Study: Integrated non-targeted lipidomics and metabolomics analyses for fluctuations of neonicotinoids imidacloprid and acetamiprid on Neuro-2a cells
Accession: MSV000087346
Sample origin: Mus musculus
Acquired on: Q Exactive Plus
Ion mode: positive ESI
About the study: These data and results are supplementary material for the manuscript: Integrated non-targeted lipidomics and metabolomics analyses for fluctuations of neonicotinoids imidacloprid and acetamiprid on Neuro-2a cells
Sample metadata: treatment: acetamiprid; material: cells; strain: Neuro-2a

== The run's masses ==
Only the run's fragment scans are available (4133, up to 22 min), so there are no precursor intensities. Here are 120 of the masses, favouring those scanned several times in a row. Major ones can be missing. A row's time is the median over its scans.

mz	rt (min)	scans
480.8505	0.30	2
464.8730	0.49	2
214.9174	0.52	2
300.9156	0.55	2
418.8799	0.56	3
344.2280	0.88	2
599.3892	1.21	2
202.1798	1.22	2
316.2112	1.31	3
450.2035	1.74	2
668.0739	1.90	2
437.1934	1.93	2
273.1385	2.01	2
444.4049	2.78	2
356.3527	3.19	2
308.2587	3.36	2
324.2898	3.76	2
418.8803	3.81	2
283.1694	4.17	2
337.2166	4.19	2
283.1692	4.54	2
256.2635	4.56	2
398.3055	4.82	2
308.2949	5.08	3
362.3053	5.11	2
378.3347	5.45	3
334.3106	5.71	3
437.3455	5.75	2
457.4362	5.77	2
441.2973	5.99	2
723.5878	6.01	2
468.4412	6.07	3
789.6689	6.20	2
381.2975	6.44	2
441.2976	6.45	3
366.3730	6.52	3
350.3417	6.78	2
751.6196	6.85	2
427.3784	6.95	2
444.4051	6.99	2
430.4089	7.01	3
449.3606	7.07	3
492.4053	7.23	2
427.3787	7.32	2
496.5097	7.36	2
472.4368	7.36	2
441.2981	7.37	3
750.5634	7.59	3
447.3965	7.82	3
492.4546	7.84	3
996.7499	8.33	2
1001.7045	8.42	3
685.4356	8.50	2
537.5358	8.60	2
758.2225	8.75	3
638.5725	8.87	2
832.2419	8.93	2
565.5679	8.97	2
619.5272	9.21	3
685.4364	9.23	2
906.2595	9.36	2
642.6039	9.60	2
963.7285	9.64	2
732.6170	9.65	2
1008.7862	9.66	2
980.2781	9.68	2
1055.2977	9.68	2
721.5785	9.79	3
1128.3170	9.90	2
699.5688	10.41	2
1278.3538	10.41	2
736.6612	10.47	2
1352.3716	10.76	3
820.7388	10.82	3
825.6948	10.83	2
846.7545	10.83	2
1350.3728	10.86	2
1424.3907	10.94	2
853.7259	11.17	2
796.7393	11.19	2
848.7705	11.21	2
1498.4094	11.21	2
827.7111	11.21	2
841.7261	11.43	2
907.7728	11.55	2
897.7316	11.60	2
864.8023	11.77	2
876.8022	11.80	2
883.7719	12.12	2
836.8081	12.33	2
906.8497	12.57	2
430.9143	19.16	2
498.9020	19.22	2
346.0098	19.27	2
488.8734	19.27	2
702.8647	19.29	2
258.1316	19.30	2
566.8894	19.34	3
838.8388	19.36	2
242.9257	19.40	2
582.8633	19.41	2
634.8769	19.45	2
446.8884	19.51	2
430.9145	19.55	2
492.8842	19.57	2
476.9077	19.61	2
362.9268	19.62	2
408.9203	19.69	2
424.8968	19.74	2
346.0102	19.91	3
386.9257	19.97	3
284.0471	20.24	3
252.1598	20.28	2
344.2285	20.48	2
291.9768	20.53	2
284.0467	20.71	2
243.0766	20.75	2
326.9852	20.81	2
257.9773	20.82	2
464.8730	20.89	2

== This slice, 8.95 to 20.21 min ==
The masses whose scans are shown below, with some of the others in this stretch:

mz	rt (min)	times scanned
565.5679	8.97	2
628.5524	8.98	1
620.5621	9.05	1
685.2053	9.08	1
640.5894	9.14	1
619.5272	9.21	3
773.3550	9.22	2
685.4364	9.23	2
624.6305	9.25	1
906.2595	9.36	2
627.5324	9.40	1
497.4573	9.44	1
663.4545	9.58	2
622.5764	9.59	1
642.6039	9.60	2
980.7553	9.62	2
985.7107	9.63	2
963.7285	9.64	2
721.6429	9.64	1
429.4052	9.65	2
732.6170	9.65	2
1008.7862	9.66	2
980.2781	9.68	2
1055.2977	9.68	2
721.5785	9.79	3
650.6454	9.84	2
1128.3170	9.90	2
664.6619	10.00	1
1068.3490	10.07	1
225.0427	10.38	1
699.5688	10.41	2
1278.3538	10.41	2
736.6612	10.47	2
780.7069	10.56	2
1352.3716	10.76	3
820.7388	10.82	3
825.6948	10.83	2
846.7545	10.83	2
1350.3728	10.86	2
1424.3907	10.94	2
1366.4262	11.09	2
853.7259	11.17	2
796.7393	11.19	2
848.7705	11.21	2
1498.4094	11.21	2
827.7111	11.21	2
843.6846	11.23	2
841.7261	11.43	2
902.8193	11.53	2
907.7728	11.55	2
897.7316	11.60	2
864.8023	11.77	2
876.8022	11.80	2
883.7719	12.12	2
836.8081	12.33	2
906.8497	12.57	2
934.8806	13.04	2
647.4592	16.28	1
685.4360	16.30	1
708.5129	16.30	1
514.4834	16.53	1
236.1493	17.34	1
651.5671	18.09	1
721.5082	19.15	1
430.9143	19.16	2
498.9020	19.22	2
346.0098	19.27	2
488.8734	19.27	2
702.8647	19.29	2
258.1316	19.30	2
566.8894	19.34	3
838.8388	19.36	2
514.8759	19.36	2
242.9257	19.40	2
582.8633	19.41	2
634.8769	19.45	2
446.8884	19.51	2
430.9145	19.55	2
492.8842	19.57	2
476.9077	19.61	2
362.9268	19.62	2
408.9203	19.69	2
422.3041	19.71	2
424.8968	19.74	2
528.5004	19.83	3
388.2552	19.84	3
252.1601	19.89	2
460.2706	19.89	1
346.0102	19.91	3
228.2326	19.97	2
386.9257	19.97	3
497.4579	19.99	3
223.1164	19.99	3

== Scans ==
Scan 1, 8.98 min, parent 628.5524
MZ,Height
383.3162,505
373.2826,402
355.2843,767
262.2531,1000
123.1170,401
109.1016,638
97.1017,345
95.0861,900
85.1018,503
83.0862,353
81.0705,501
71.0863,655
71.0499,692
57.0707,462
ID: The ion is C37H74NO6+. Likely class: Glycerolipids.
Assigned peaks:
- 57.0707 = C4H9+
- 71.0499 = C4H7O+
- 71.0863 = C5H11+
- 81.0705 = C6H9+
- 83.0862 = C6H11+
- 85.1018 = C6H13+
- 95.0861 = C7H11+
- 97.1017 = C7H13+
- 109.1016 = C8H13+
- 262.2531 = C18H32N+
- 355.2843 = C21H39O4+
- 383.3162 = C23H43O4+

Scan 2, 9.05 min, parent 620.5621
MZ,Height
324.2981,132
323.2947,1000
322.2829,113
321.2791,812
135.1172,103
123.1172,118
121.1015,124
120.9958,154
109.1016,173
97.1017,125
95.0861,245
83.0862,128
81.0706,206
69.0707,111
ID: C39H74NO4+; most likely C39H70O4 as [M+NH4]+. No structure assigned.
Assigned peaks:
- 69.0707 = C5H9+
- 81.0706 = C6H9+
- 83.0862 = C6H11+
- 95.0861 = C7H11+
- 97.1017 = C7H13+
- 109.1016 = C8H13+
- 121.1015 = C9H13+
- 135.1172 = C10H15+
- 321.2791 = C21H37O2+
- 323.2947 = C21H39O2+
Chance of each structure for C39H70O4 [M+NH4]+:
- CCCCCC=CCC=CCCCCCCCC(=O)OCCCOC(=O)CCCCCCCC=CCCCCCCCC 14%
- CCCCCC=CCC=CCCCCCCCC(=O)OC(C)COC(=O)CCCCCCCC=CCCCCCCCC (in silico) 11%
- none of these 75%

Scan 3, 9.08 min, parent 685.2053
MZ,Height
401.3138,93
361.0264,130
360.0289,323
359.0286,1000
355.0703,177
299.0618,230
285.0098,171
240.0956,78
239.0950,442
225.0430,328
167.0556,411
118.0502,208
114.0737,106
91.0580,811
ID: Small ions: 118.0502 C4H8NO3+.

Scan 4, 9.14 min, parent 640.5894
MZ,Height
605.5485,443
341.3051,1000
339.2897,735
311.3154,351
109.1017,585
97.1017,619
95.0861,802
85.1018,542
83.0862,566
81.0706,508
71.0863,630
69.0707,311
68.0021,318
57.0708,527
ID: The ion is C39H78NO5+. Likely class: Glycerolipids.
Assigned peaks:
- 57.0708 = C4H9+
- 69.0707 = C5H9+
- 71.0863 = C5H11+
- 81.0706 = C6H9+
- 83.0862 = C6H11+
- 85.1018 = C6H13+
- 95.0861 = C7H11+
- 97.1017 = C7H13+
- 109.1017 = C8H13+
- 339.2897 = C21H39O3+
- 341.3051 = C21H41O3+

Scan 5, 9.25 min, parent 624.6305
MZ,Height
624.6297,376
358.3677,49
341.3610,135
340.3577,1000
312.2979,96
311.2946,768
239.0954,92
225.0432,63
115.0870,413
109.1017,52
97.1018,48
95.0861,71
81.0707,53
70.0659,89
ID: The ion is C40H82NO3+.
Assigned peaks:
- 81.0707 = C6H9+
- 95.0861 = C7H11+
- 97.1018 = C7H13+
- 109.1017 = C8H13+
- 311.2946 = C20H39O2+
- 340.3577 = C22H46NO+
- 358.3677 = C22H48NO2+
- 624.6297 = C40H82NO3+ precursor

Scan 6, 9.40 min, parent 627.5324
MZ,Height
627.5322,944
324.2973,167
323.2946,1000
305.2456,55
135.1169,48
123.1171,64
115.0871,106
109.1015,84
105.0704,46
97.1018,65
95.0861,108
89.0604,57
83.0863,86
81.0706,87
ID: C39H72NaO4+; most likely C39H72O4 as [M+Na]+. No structure assigned. Likely class: Fatty Acyls.
Assigned peaks:
- 81.0706 = C6H9+
- 83.0863 = C6H11+
- 95.0861 = C7H11+
- 97.1018 = C7H13+
- 105.0704 = C8H9+
- 109.1015 = C8H13+
- 135.1169 = C10H15+
- 305.2456 = C18H34NaO2+
- 627.5322 = C39H72NaO4+ precursor

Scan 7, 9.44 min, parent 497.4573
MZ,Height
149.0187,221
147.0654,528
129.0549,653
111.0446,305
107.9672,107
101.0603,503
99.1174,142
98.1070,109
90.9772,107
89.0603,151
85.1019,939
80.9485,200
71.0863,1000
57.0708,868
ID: Small ions: 129.0549 C6H9O3+, 111.0446 C6H7O2+, 101.0603 C5H9O2+, 99.1174 C7H15+, 89.0603 C4H9O2+, 85.1019 C6H13+, 71.0863 C5H11+, 57.0708 C4H9+.

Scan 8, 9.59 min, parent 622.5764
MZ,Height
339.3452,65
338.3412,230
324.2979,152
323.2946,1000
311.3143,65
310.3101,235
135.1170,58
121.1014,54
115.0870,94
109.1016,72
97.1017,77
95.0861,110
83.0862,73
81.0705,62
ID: The ion is C39H76NO4+. Likely class: Fatty Acyls.
Assigned peaks:
- 81.0705 = C6H9+
- 83.0862 = C6H11+
- 95.0861 = C7H11+
- 97.1017 = C7H13+
- 109.1016 = C8H13+
- 121.1014 = C9H13+
- 135.1170 = C10H15+
- 310.3101 = C20H40NO+
- 323.2946 = C21H39O2+

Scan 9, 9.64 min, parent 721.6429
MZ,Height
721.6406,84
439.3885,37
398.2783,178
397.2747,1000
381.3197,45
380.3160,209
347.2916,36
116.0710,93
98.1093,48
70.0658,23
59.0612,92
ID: Small ions: 116.0710 C5H10NO2+, 59.0612 C2H7N2+.

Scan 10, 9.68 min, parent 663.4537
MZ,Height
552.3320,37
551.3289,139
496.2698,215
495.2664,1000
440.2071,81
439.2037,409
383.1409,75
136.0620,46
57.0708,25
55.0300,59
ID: [M+H]+ of C42H63O4P, probably Tris(2,4-di-tert-butylphenyl)phosphate, CC(C)(C)c1ccc(OP(=O)(Oc2ccc(C(C)(C)C)cc2C(C)(C)C)Oc2ccc(C(C)(C)C)cc2C(C)(C)C)c(C(C)(C)C)c1. Likely class: Organic phosphoric acids and derivatives.
Assigned peaks:
- 383.1409 = C22H24O4P+
- 439.2037 = C26H32O4P+
- 495.2664 = C30H40O4P+ (C12H24 lost)
- 551.3289 = C34H48O4P+ (C8H16 lost)
Chance of each structure for C42H63O4P [M+H]+:
- Tris(2,4-di-tert-butylphenyl)phosphate, CC(C)(C)c1ccc(OP(=O)(Oc2ccc(C(C)(C)C)cc2C(C)(C)C)Oc2ccc(C(C)(C)C)cc2C(C)(C)C)c(C(C)(C)C)c1 82%
- none of these 18%

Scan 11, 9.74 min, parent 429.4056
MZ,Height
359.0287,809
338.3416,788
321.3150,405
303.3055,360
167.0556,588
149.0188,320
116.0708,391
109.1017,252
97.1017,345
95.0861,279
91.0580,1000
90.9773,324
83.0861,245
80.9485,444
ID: Small ions: 116.0708 C5H10NO2+, 109.1017 C8H13+, 97.1017 C7H13+, 95.0861 C7H11+, 83.0861 C6H11+.

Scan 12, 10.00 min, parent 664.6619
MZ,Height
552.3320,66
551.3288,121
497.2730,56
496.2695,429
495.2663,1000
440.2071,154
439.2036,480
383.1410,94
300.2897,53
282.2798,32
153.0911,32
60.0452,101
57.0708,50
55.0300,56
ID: Small ions: 60.0452 C2H6NO+, 57.0708 C4H9+.

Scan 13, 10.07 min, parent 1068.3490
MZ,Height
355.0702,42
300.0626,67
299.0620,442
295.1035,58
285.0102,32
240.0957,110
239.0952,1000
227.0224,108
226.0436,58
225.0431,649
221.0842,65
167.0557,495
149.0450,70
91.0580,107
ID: Likely siloxane background ion.

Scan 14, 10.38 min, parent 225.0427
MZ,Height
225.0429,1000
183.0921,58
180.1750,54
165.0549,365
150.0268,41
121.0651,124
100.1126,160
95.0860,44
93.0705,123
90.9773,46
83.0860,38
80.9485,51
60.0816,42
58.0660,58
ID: Small ions: 121.0651 C8H9O+, 93.0705 C7H9+, 83.0860 C6H11+.

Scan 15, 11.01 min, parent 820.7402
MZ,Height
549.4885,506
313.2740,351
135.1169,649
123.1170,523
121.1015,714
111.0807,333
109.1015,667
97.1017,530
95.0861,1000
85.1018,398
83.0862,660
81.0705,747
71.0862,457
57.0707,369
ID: Tentative composition C51H98NO6+.
Assigned peaks:
- 57.0707 = C4H9+
- 71.0862 = C5H11+
- 81.0705 = C6H9+
- 83.0862 = C6H11+
- 85.1018 = C6H13+
- 95.0861 = C7H11+
- 97.1017 = C7H13+
- 109.1015 = C8H13+
- 111.0807 = C7H11O+
- 121.1015 = C9H13+
- 135.1169 = C10H15+
- 313.2740 = C19H37O3+
- 549.4885 = C35H65O4+

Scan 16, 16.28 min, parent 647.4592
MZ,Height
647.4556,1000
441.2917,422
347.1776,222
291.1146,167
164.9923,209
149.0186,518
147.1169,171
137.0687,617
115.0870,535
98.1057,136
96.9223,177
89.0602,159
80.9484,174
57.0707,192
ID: Small ions: 147.1169 C11H15+, 115.0870 C5H11N2O+, 89.0602 C4H9O2+, 57.0707 C4H9+.

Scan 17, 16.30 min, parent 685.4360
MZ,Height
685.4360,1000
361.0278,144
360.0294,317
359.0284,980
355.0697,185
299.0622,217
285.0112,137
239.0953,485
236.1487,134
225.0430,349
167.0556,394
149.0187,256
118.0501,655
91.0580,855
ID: Likely siloxane background ion.

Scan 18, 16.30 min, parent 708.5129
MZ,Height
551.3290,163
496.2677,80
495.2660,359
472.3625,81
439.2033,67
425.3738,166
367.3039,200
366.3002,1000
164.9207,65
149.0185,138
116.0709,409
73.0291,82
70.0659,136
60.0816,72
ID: Small ions: 116.0709 C5H10NO2+, 73.0291 C3H5O2+, 70.0659 C4H8N+, 60.0816 C3H10N+.

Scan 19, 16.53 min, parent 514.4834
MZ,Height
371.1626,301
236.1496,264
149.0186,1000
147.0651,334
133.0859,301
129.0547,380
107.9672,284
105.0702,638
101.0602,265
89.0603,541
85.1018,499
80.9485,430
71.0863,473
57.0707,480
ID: Small ions: 105.0702 C8H9+, 101.0602 C5H9O2+, 89.0603 C4H9O2+, 85.1018 C6H13+, 71.0863 C5H11+, 57.0707 C4H9+.

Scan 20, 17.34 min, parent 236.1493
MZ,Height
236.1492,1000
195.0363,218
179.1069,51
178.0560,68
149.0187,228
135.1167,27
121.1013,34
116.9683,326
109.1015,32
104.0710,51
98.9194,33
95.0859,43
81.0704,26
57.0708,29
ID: Tentative composition C10H22NO5+. This spectrum alone may not be enough to confirm it.

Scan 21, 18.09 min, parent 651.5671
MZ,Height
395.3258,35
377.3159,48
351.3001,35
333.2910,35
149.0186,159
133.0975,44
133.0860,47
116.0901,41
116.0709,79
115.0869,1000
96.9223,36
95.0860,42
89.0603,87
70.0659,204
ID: Candidate ion formulas, none certain: C39H75N2O5+, score 0.58. Assuming C39H75N2O5+: peaks explained: 377.3159 C23H41N2O2+, 133.0975 C5H13N2O2+, 116.0709 C5H10NO2+, 115.0869 C5H11N2O+, 95.0860 C7H11+, 70.0659 C4H8N+.

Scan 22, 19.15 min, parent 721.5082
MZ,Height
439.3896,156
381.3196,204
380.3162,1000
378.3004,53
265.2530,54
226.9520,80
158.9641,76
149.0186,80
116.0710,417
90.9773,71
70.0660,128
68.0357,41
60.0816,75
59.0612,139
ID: Small ions: 116.0710 C5H10NO2+, 70.0660 C4H8N+, 60.0816 C3H10N+, 59.0612 C2H7N2+.

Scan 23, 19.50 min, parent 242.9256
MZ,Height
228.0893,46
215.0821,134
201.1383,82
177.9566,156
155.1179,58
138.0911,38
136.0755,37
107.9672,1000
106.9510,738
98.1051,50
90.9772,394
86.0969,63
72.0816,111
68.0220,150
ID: No annotation.

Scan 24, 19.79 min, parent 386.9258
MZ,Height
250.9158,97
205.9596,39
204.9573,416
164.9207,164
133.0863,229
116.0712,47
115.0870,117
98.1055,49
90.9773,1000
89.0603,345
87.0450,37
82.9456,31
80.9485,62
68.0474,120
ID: Small ions: 133.0863 C6H13O3+, 115.0870 C5H11N2O+, 89.0603 C4H9O2+.

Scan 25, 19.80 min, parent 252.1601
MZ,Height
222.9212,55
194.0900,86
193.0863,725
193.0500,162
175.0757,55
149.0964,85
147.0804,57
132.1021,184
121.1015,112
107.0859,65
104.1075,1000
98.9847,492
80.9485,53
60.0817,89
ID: Precursor loses C3H9N to 193.0863. Small ions: 149.0964 C10H13O+, 132.1021 C6H14NO2+, 121.1015 C9H13+, 107.0859 C8H11+, 104.1075 C5H14NO+, 60.0817 C3H10N+.

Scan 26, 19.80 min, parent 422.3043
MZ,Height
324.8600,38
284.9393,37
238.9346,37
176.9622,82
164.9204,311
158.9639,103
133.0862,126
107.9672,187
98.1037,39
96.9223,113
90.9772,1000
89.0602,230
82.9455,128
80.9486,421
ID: Small ions: 133.0862 C6H13O3+, 89.0602 C4H9O2+.

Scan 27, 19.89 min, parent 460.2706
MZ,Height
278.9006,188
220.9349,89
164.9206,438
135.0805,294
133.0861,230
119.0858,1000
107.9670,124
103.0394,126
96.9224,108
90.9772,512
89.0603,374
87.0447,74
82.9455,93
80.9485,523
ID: Tentative composition C27H34N5O2+. Much of the strong signal is not assigned to this ion.

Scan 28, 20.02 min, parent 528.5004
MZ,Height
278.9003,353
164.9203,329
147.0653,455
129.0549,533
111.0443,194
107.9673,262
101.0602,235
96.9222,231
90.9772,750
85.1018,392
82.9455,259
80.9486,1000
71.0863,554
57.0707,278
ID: Tentative composition C32H66NO4+. This ion alone may not settle the call. Much of the strong signal is not assigned to this ion.

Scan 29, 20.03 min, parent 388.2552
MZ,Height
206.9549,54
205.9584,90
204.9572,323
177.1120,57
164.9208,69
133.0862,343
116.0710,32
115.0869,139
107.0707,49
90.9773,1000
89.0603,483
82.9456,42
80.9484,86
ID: Tentative composition C16H38NO9+. Much of the strong signal is not assigned to this ion.

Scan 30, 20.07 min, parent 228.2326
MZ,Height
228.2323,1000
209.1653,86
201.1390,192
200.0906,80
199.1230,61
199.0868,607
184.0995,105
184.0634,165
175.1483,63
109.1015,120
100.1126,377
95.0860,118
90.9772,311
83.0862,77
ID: Tentative composition C14H30NO+. This spectrum alone may not be enough to confirm it.

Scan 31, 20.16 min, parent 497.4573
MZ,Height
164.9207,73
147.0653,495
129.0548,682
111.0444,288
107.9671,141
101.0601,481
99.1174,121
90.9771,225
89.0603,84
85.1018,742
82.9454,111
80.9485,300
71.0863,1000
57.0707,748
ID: Tentative composition C31H61O4+. This spectrum alone may not be enough to confirm it.
Assigned peaks:
- 57.0707 = C4H9+
- 71.0863 = C5H11+
- 85.1018 = C6H13+
- 99.1174 = C7H15+
- 101.0601 = C5H9O2+
- 111.0444 = C6H7O2+
- 129.0548 = C6H9O3+
- 147.0653 = C6H11O4+

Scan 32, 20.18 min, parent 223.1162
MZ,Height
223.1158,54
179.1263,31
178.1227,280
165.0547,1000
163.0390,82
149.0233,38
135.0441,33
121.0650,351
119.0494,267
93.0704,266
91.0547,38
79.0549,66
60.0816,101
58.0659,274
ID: Tentative composition C12H16NO3+. What was isolated is the M+1 isotope of that ion.

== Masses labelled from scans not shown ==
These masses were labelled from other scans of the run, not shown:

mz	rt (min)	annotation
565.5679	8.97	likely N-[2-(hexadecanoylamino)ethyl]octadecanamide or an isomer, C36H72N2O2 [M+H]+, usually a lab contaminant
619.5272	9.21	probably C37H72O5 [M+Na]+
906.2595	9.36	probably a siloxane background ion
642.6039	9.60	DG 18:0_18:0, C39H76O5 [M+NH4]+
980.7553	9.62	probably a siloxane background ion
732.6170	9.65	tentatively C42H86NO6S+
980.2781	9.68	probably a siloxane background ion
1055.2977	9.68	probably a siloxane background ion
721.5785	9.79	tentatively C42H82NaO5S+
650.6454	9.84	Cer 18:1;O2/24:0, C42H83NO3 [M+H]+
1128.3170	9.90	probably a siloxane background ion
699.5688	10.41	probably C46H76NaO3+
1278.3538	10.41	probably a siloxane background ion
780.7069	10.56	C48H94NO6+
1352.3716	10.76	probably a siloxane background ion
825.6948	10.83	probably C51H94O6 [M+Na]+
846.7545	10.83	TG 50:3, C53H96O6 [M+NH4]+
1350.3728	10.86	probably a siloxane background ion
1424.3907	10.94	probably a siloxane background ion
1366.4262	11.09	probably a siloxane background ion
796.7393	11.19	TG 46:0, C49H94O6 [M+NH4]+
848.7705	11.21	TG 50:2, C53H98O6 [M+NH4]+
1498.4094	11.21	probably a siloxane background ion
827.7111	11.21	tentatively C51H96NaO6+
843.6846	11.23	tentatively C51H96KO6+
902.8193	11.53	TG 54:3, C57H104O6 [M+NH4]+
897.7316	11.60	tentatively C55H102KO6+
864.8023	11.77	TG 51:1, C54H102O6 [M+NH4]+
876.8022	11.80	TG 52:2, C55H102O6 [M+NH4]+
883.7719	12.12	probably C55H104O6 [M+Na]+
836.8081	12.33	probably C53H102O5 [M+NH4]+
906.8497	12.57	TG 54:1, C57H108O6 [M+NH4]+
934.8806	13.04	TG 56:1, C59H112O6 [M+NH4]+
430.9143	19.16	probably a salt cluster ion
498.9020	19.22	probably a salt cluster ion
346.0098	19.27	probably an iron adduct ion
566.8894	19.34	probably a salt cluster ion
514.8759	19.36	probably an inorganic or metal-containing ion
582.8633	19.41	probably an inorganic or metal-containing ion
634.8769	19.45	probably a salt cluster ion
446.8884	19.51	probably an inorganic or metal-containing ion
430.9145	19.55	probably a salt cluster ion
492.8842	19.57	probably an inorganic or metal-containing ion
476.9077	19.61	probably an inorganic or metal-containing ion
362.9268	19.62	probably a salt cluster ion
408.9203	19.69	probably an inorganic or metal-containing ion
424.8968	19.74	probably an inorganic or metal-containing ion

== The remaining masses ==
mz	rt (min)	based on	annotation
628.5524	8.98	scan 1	C37H74NO6+
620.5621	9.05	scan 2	probably C39H70O4 [M+NH4]+
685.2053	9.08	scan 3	unlabelled
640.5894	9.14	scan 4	C39H78NO5+
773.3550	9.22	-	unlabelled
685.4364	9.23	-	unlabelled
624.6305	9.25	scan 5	C40H82NO3+
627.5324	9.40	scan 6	probably C39H72O4 [M+Na]+
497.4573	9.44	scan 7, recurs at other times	unlabelled (perhaps background, or a peak's tail)
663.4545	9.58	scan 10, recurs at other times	likely Tris(2,4-di-tert-butylphenyl)phosphate, C42H63O4P [M+H]+, usually a lab contaminant (perhaps background, or a peak's tail)
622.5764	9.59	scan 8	C39H76NO4+
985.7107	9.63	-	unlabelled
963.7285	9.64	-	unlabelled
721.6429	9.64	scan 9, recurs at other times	unlabelled (perhaps background, or a peak's tail)
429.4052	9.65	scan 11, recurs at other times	unlabelled (perhaps background, or a peak's tail)
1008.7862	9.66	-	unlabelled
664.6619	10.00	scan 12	unlabelled
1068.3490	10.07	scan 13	probably a siloxane background ion
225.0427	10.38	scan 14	unlabelled
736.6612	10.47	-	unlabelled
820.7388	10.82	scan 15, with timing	probably [M+NH4]+ of the molecule that gives 825.6948 (C51H94O6)
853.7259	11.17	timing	probably [M+Na]+ of the molecule that gives 848.7705 (TG 50:2)
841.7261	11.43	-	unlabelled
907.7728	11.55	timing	probably [M+Na]+ of the molecule that gives 902.8193 (TG 54:3)
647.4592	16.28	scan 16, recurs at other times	unlabelled (perhaps background, or a peak's tail)
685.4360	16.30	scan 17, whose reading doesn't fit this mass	unlabelled
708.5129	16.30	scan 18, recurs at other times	unlabelled (perhaps background, or a peak's tail)
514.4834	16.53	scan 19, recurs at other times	unlabelled (perhaps background, or a peak's tail)
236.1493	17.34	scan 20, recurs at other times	tentatively C10H22NO5+ (perhaps background, or a peak's tail)
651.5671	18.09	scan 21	unlabelled
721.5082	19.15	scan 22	unlabelled
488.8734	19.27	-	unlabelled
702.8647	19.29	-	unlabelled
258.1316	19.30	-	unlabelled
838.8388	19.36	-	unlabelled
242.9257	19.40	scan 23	unlabelled
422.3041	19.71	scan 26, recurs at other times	unlabelled (perhaps background, or a peak's tail)
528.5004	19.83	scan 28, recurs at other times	tentatively C32H66NO4+ (the spectrum may be mixed) (perhaps background, or a peak's tail)
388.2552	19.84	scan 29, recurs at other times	tentatively C16H38NO9+ (the spectrum may be mixed) (perhaps background, or a peak's tail)
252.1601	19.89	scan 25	unlabelled
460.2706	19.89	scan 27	tentatively C27H34N5O2+ (the spectrum may be mixed)
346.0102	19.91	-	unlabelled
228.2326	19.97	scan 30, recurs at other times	tentatively C14H30NO+ (perhaps background, or a peak's tail)
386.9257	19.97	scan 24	unlabelled
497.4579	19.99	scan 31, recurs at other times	tentatively C31H61O4+ (perhaps background, or a peak's tail)
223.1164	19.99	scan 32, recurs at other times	perhaps an isotope peak of C12H16NO3+ (perhaps background, or a peak's tail)

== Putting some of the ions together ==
- At 10.83 min, 2 masses probably come from one molecule, C51H94O6: 825.6948 [M+Na]+ and 820.7388 [M+NH4]+.
- At 11.21 min, 2 masses probably come from one molecule, TG 50:2 (C53H98O6): 848.7705 [M+NH4]+ and 853.7259 [M+Na]+.
- At 11.53 min, 2 masses probably come from one molecule, TG 54:3 (C57H104O6): 902.8193 [M+NH4]+ and 907.7728 [M+Na]+.